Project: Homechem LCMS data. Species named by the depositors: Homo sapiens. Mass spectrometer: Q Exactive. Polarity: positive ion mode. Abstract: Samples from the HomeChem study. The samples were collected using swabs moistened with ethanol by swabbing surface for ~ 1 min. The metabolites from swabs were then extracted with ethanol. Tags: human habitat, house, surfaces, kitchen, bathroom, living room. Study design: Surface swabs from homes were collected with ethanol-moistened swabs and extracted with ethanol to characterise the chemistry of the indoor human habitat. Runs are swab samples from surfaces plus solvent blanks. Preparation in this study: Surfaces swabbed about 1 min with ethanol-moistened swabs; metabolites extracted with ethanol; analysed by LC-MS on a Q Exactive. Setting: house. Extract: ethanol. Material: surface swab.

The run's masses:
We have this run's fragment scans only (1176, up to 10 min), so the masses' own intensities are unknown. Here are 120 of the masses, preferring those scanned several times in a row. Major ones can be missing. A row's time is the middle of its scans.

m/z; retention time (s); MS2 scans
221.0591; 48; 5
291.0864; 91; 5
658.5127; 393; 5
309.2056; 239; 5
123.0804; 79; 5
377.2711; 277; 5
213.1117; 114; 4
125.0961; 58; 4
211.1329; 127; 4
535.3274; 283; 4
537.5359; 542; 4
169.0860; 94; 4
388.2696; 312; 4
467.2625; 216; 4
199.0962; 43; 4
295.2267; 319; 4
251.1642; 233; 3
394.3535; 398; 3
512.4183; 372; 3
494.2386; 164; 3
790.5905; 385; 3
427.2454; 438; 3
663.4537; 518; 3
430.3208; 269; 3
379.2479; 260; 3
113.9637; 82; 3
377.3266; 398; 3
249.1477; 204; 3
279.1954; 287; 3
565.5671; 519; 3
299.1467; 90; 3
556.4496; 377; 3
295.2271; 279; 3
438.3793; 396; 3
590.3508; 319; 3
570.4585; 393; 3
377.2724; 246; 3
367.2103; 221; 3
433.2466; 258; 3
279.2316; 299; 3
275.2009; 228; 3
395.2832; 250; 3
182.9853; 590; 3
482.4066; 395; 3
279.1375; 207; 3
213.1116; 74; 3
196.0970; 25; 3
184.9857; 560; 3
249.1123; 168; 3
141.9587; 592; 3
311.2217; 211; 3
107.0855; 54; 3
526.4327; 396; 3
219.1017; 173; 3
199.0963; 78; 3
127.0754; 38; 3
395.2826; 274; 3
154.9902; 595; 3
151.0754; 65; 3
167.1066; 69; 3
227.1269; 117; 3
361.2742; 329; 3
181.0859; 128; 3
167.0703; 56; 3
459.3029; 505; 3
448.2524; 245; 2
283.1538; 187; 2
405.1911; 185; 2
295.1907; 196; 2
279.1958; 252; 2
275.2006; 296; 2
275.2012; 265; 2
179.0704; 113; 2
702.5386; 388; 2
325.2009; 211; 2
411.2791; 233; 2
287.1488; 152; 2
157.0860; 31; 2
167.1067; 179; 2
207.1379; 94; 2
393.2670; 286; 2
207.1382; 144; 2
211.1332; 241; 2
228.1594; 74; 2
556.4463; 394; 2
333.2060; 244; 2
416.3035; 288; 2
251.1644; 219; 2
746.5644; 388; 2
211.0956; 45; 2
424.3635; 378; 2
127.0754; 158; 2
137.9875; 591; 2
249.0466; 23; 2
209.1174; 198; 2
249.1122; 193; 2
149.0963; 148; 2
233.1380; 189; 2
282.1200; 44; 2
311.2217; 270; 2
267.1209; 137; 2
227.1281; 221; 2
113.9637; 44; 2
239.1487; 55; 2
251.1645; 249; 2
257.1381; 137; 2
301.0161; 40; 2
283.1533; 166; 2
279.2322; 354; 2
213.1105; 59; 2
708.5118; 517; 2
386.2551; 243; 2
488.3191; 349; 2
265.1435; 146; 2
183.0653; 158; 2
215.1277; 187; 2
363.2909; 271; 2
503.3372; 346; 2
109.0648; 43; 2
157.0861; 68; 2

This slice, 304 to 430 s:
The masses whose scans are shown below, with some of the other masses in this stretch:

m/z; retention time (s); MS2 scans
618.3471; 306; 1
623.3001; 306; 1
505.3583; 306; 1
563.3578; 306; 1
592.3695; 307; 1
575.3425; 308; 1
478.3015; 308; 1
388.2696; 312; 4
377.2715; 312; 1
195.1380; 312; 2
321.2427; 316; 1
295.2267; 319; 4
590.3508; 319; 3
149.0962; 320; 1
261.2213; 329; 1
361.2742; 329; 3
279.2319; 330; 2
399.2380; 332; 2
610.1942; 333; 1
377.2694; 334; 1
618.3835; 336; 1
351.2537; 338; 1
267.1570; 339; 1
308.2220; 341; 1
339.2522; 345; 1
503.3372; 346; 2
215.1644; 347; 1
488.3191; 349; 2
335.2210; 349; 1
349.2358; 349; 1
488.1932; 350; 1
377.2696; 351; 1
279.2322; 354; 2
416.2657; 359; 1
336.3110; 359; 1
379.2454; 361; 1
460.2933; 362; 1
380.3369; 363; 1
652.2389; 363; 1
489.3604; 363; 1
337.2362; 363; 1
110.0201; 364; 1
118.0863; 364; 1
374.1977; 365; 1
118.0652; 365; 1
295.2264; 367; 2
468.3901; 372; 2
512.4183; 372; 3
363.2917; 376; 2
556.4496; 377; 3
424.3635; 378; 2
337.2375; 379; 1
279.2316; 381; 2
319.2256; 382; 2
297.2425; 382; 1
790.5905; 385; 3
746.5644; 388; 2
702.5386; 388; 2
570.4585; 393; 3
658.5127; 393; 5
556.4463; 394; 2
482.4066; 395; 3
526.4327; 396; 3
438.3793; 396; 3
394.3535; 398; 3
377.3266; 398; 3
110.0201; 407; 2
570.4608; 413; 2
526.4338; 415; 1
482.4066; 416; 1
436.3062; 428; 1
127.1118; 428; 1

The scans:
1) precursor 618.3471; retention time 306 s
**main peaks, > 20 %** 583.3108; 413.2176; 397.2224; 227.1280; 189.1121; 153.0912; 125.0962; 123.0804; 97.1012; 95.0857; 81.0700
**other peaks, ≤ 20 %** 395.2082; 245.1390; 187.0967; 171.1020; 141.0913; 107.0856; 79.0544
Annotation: Mass differences fit H2O + NH3 to 583.3108. By mass alone: 141.0913 C8H13O2+, 125.0962 C8H13O+, 97.1012 C7H13+, 95.0857 C7H11+, 81.0700 C6H9+. Formula candidates: C30H52NO12+ 0.23.

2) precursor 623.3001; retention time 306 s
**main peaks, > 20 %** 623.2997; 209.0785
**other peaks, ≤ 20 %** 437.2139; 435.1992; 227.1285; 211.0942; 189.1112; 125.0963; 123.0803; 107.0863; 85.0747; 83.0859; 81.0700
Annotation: By mass alone: 125.0963 C8H13O+, 107.0863 C8H11+, 83.0859 C6H11+, 81.0700 C6H9+.

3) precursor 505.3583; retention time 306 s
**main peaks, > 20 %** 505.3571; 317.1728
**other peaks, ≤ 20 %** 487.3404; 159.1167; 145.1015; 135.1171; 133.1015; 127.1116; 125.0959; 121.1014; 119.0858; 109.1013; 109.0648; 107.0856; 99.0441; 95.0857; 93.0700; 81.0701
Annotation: By mass alone: 133.1015 C10H13+, 109.1013 C8H13+, 107.0856 C8H11+, 95.0857 C7H11+, 93.0700 C7H9+.

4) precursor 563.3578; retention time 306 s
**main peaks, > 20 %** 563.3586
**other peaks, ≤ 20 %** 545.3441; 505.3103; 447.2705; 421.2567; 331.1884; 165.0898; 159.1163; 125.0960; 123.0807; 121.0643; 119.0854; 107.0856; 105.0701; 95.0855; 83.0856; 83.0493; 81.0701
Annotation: Assigned ions: 107.0856 C8H11+, 95.0855 C7H11+. Tentative composition C32H51O8+.

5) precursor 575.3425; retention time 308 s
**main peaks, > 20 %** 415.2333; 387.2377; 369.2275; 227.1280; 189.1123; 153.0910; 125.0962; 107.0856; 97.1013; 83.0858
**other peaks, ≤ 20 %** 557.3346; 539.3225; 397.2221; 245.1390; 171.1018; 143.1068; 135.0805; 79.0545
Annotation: Mass differences fit 2 H2O to 539.3225. Fragments: 189.1123 C9H17O4+, 125.0962 C8H13O+, 97.1013 C7H13+. Tentative composition C29H51O11+.

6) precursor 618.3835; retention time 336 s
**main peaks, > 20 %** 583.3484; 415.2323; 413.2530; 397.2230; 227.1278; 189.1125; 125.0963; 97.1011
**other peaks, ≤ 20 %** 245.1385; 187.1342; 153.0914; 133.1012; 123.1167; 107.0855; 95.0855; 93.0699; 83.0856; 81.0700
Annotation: Mass differences fit H2O + NH3 to 583.3484. Fragments: 583.3484 C31H51O10+, 413.2530 C22H37O7+, 397.2230 C21H33O7+, 227.1278 C12H19O4+, 189.1125 C9H17O4+, 125.0963 C8H13O+. Tentative composition C31H56NO11+.

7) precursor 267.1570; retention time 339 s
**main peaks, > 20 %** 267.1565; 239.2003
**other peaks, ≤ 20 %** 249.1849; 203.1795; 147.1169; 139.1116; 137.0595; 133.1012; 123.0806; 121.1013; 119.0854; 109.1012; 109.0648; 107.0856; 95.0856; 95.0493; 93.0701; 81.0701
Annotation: Composition C13H24NaO4+; not identified further. Likely class: Fatty Acyls. This ion alone may not settle the call.

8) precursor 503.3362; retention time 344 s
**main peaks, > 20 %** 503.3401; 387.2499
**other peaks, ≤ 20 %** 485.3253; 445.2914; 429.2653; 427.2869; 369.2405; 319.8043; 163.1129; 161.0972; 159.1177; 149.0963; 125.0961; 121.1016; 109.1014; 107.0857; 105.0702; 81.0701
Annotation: Mass differences fit H2O to 485.3253. By mass alone: 149.0963 C10H13O+, 125.0961 C8H13O+, 121.1016 C9H13+, 107.0857 C8H11+, 81.0701 C6H9+.

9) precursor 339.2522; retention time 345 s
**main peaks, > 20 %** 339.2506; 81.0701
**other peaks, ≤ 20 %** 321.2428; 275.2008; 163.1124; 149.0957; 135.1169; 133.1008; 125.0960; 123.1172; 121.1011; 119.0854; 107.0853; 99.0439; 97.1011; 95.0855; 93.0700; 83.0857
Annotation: Peaks explained: 95.0855 C7H11+, 81.0701 C6H9+. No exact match. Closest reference: FA 20:3 ([M+H]+ 307.2632), shifted by +31.9898 (+O2). That gives C20H34O4 ([M+H]+). The formula is firmer than the structure.

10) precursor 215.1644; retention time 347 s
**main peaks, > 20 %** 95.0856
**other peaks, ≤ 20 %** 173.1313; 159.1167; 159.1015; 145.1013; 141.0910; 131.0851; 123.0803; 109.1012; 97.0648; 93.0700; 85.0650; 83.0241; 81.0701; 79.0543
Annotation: Mass differences fit C4H8 to 159.1015. Likely formula C12H22O3 ([M+H]+, ion C12H23O3+). This scan alone may not settle the call.

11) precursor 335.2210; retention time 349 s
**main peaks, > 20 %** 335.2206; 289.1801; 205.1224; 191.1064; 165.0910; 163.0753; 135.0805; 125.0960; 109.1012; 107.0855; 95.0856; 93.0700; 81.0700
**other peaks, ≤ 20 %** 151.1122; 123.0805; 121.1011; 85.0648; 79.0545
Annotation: Likely formula C20H30O4 ([M+H]+, ion C20H31O4+).
Chance of each structure for C20H30O4 [M+H]+:
- CCOC(=O)CCCCC(=O)c1cc(C(C)C)c(O)c(C(C)C)c1 0.12
- other 0.88

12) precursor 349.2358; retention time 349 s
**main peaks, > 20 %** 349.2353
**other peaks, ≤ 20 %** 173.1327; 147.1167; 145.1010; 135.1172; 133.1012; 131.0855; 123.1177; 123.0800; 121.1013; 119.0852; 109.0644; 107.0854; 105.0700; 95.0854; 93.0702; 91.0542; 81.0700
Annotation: Composition C19H34NaO4+; not identified further. This ion alone may not settle the call.

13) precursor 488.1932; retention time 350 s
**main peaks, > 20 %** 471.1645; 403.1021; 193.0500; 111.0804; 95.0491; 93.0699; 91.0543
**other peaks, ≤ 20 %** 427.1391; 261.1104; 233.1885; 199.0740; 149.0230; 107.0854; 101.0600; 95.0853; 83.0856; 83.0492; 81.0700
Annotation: Likely formula C25H26O9 ([M+NH4]+, ion C25H30NO9+).
Chance of each structure for C25H26O9 [M+NH4]+:
- O=C1OCCCCCOC(=O)c2ccc(cc2)C(=O)OCCOCCOC(=O)c2ccc1cc2 (in silico) 0.14
- other 0.86

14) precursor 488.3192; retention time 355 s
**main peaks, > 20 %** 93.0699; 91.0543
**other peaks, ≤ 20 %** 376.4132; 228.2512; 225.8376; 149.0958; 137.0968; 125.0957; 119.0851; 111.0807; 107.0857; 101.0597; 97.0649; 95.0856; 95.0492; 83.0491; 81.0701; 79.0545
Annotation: By mass alone: 111.0807 C7H11O+, 101.0597 C5H9O2+, 95.0492 C6H7O+, 93.0699 C7H9+, 91.0543 C7H7+. Commonly read as 91.0543 (benzyl or tropylium), though other structures fit. Formula candidates: C29H46NO3S+ 0.41; C23H47NNaO8+ 0.08.

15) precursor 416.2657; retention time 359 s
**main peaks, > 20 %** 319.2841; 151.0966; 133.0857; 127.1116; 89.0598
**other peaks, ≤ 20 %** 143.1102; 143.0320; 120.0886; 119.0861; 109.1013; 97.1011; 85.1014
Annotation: [M+NH4]+ of C18H38O7S; a weak lead is 2-[2-(2-dodecoxyethoxy)ethoxy]ethyl hydrogen sulfate, CCCCCCCCCCCCOCCOCCOCCOS(=O)(=O)O or something close to it. Likely class: Organic sulfuric acids and derivatives.

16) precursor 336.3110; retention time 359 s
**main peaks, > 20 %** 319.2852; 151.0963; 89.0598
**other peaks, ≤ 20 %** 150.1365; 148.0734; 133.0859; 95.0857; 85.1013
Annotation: Mass differences fit NH3 to 319.2852. Likely Triethylene Glycol Monododecyl Ether, CCCCCCCCCCCCOCCOCCOCCO or a close isomer (C18H38O4, [M+NH4]+). Likely class: Organooxygen compounds.

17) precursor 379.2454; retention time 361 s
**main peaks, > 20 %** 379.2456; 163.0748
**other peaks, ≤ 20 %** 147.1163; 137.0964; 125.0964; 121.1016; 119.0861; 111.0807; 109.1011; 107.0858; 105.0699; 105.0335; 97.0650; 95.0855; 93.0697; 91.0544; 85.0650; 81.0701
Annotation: Composition C20H36NaO5+; not identified further. This ion alone may not settle the call.

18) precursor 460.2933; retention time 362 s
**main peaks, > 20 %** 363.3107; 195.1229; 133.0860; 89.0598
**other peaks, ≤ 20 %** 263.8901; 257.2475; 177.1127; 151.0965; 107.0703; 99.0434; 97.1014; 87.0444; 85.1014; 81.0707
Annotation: Assigned ions: 363.3107 C20H43O5+, 89.0598 C4H9O2+. Likely CCCCCCCCCCCCOCCOCCOCCOCCOS(=O)(=O)O or a close isomer (C20H42O8S, [M+NH4]+). Likely class: Organic sulfuric acids and derivatives.

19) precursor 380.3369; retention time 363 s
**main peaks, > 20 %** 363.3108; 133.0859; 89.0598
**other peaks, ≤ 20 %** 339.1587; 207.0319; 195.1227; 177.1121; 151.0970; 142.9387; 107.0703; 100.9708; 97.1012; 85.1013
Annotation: Mass differences fit NH3 to 363.3108. Likely 3,6,9,12-Tetraoxatetracosan-1-ol, CCCCCCCCCCCCOCCOCCOCCOCCO or a close isomer (C20H42O5, [M+NH4]+). Likely class: Organooxygen compounds.

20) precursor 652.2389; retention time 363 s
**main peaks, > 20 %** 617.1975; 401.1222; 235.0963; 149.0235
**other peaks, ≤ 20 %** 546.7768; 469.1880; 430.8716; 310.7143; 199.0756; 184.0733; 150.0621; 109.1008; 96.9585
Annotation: Likely formula C34H34O12 ([M+NH4]+, ion C34H38NO12+).

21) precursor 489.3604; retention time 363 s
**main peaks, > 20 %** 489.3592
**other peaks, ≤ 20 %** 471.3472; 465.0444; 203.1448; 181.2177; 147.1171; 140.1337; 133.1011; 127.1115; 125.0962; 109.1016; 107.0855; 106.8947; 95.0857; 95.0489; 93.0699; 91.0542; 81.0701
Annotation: Tentative composition C26H50NO7+. The selected precursor is its M+1 isotope peak.

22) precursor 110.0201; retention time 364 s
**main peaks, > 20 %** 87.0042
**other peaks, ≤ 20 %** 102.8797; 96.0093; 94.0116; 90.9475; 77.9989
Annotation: Likely inorganic or metal-containing ion.

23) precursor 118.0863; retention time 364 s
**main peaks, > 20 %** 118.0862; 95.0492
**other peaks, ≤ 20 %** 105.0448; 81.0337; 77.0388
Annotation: Tentative composition C5H12NO2+.

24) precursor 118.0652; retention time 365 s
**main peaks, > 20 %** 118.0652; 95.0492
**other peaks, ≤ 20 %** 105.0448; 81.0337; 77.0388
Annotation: Tentative composition C8H8N+.

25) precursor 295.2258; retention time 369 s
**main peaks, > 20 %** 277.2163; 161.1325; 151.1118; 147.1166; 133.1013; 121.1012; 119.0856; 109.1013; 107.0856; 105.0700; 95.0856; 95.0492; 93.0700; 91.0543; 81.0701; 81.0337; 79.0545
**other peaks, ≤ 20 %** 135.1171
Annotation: Mass differences fit H2O to 277.2163. Fragments: 277.2163 C18H29O2+, 151.1118 C10H15O+, 93.0700 C7H9+, 81.0701 C6H9+. Likely formula C18H30O3 ([M+H]+, ion C18H31O3+). Likely class: Fatty Acyls.

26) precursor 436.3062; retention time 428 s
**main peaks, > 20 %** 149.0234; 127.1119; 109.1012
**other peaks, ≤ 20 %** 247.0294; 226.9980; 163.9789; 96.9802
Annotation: Likely formula C25H38O5 ([M+NH4]+, ion C25H42NO5+).

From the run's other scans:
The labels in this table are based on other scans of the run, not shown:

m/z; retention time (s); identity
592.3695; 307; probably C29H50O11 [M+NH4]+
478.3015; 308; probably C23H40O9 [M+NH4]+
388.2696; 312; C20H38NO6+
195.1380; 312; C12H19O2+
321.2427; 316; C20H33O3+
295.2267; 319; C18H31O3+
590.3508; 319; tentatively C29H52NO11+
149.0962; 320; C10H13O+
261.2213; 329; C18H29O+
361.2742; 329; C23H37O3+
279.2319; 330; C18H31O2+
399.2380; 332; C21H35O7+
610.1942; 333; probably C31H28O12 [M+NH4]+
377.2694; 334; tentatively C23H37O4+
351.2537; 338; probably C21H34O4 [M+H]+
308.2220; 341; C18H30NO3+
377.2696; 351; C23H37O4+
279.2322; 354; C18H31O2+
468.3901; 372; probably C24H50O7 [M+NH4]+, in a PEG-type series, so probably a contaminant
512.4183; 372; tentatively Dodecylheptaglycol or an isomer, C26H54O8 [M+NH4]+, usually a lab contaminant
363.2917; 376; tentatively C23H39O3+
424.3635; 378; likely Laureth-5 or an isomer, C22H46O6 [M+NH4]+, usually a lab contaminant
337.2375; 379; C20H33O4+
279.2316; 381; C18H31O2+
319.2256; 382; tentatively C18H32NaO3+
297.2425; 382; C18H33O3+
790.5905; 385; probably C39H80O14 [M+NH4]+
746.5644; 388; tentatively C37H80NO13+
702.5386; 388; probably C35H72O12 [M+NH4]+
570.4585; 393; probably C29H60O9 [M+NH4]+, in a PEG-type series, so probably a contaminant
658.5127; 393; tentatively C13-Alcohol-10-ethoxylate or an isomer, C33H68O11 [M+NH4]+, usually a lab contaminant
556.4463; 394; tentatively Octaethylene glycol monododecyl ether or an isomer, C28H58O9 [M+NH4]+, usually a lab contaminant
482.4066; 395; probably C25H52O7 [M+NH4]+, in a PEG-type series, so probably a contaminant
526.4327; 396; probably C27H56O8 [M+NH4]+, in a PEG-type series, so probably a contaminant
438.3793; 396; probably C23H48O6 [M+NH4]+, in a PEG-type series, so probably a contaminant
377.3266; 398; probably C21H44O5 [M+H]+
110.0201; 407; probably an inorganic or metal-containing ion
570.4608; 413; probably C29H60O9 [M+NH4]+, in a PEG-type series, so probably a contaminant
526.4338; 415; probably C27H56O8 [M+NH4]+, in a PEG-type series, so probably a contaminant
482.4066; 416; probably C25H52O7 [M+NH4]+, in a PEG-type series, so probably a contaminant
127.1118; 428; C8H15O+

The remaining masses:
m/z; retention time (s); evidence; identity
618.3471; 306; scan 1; no label
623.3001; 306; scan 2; no label
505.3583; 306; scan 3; no label
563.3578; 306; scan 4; tentatively C32H51O8+
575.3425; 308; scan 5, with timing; probably [M+H]+ of the molecule that gives 592.3695 (C29H50O11)
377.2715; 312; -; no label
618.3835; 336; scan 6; tentatively C31H56NO11+
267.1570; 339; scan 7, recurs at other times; probably C13H24NaO4+ (perhaps background, or a peak's tail)
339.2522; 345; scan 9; probably C20H34O4 [M+H]+
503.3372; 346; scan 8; no label
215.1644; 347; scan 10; probably C12H22O3 [M+H]+
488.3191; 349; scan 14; no label
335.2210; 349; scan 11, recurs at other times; probably C20H30O4 [M+H]+ (perhaps background, or a peak's tail)
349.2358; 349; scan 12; probably C19H34NaO4+
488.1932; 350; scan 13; probably C25H26O9 [M+NH4]+
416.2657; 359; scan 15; tentatively 2-[2-(2-dodecoxyethoxy)ethoxy]ethyl hydrogen sulfate or an isomer, C18H38O7S [M+NH4]+, usually a lab contaminant
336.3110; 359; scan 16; likely Triethylene Glycol Monododecyl Ether or an isomer, C18H38O4 [M+NH4]+, usually a lab contaminant
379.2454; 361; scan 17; probably C20H36NaO5+
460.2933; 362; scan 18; likely CCCCCCCCCCCCOCCOCCOCCOCCOS(=O)(=O)O or an isomer, C20H42O8S [M+NH4]+, usually a lab contaminant
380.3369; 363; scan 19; likely 3,6,9,12-Tetraoxatetracosan-1-ol or an isomer, C20H42O5 [M+NH4]+, usually a lab contaminant
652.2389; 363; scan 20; probably C34H34O12 [M+NH4]+
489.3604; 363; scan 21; perhaps an isotope peak of C26H50NO7+
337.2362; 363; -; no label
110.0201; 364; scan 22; probably an inorganic or metal-containing ion
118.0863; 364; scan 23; tentatively C5H12NO2+
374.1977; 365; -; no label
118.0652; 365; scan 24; tentatively C8H8N+
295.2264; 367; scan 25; probably C18H30O3 [M+H]+
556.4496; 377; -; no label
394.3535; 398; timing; probably [M+NH4]+ of the molecule that gives 377.3266 (C21H44O5)
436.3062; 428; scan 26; probably C25H38O5 [M+NH4]+

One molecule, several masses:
- At 307 s, 2 masses probably come from one molecule, C29H50O11: 592.3695 [M+NH4]+ and 575.3425 [M+H]+.
- At 398 s, 2 masses probably come from one molecule, C21H44O5: 377.3266 [M+H]+ and 394.3535 [M+NH4]+.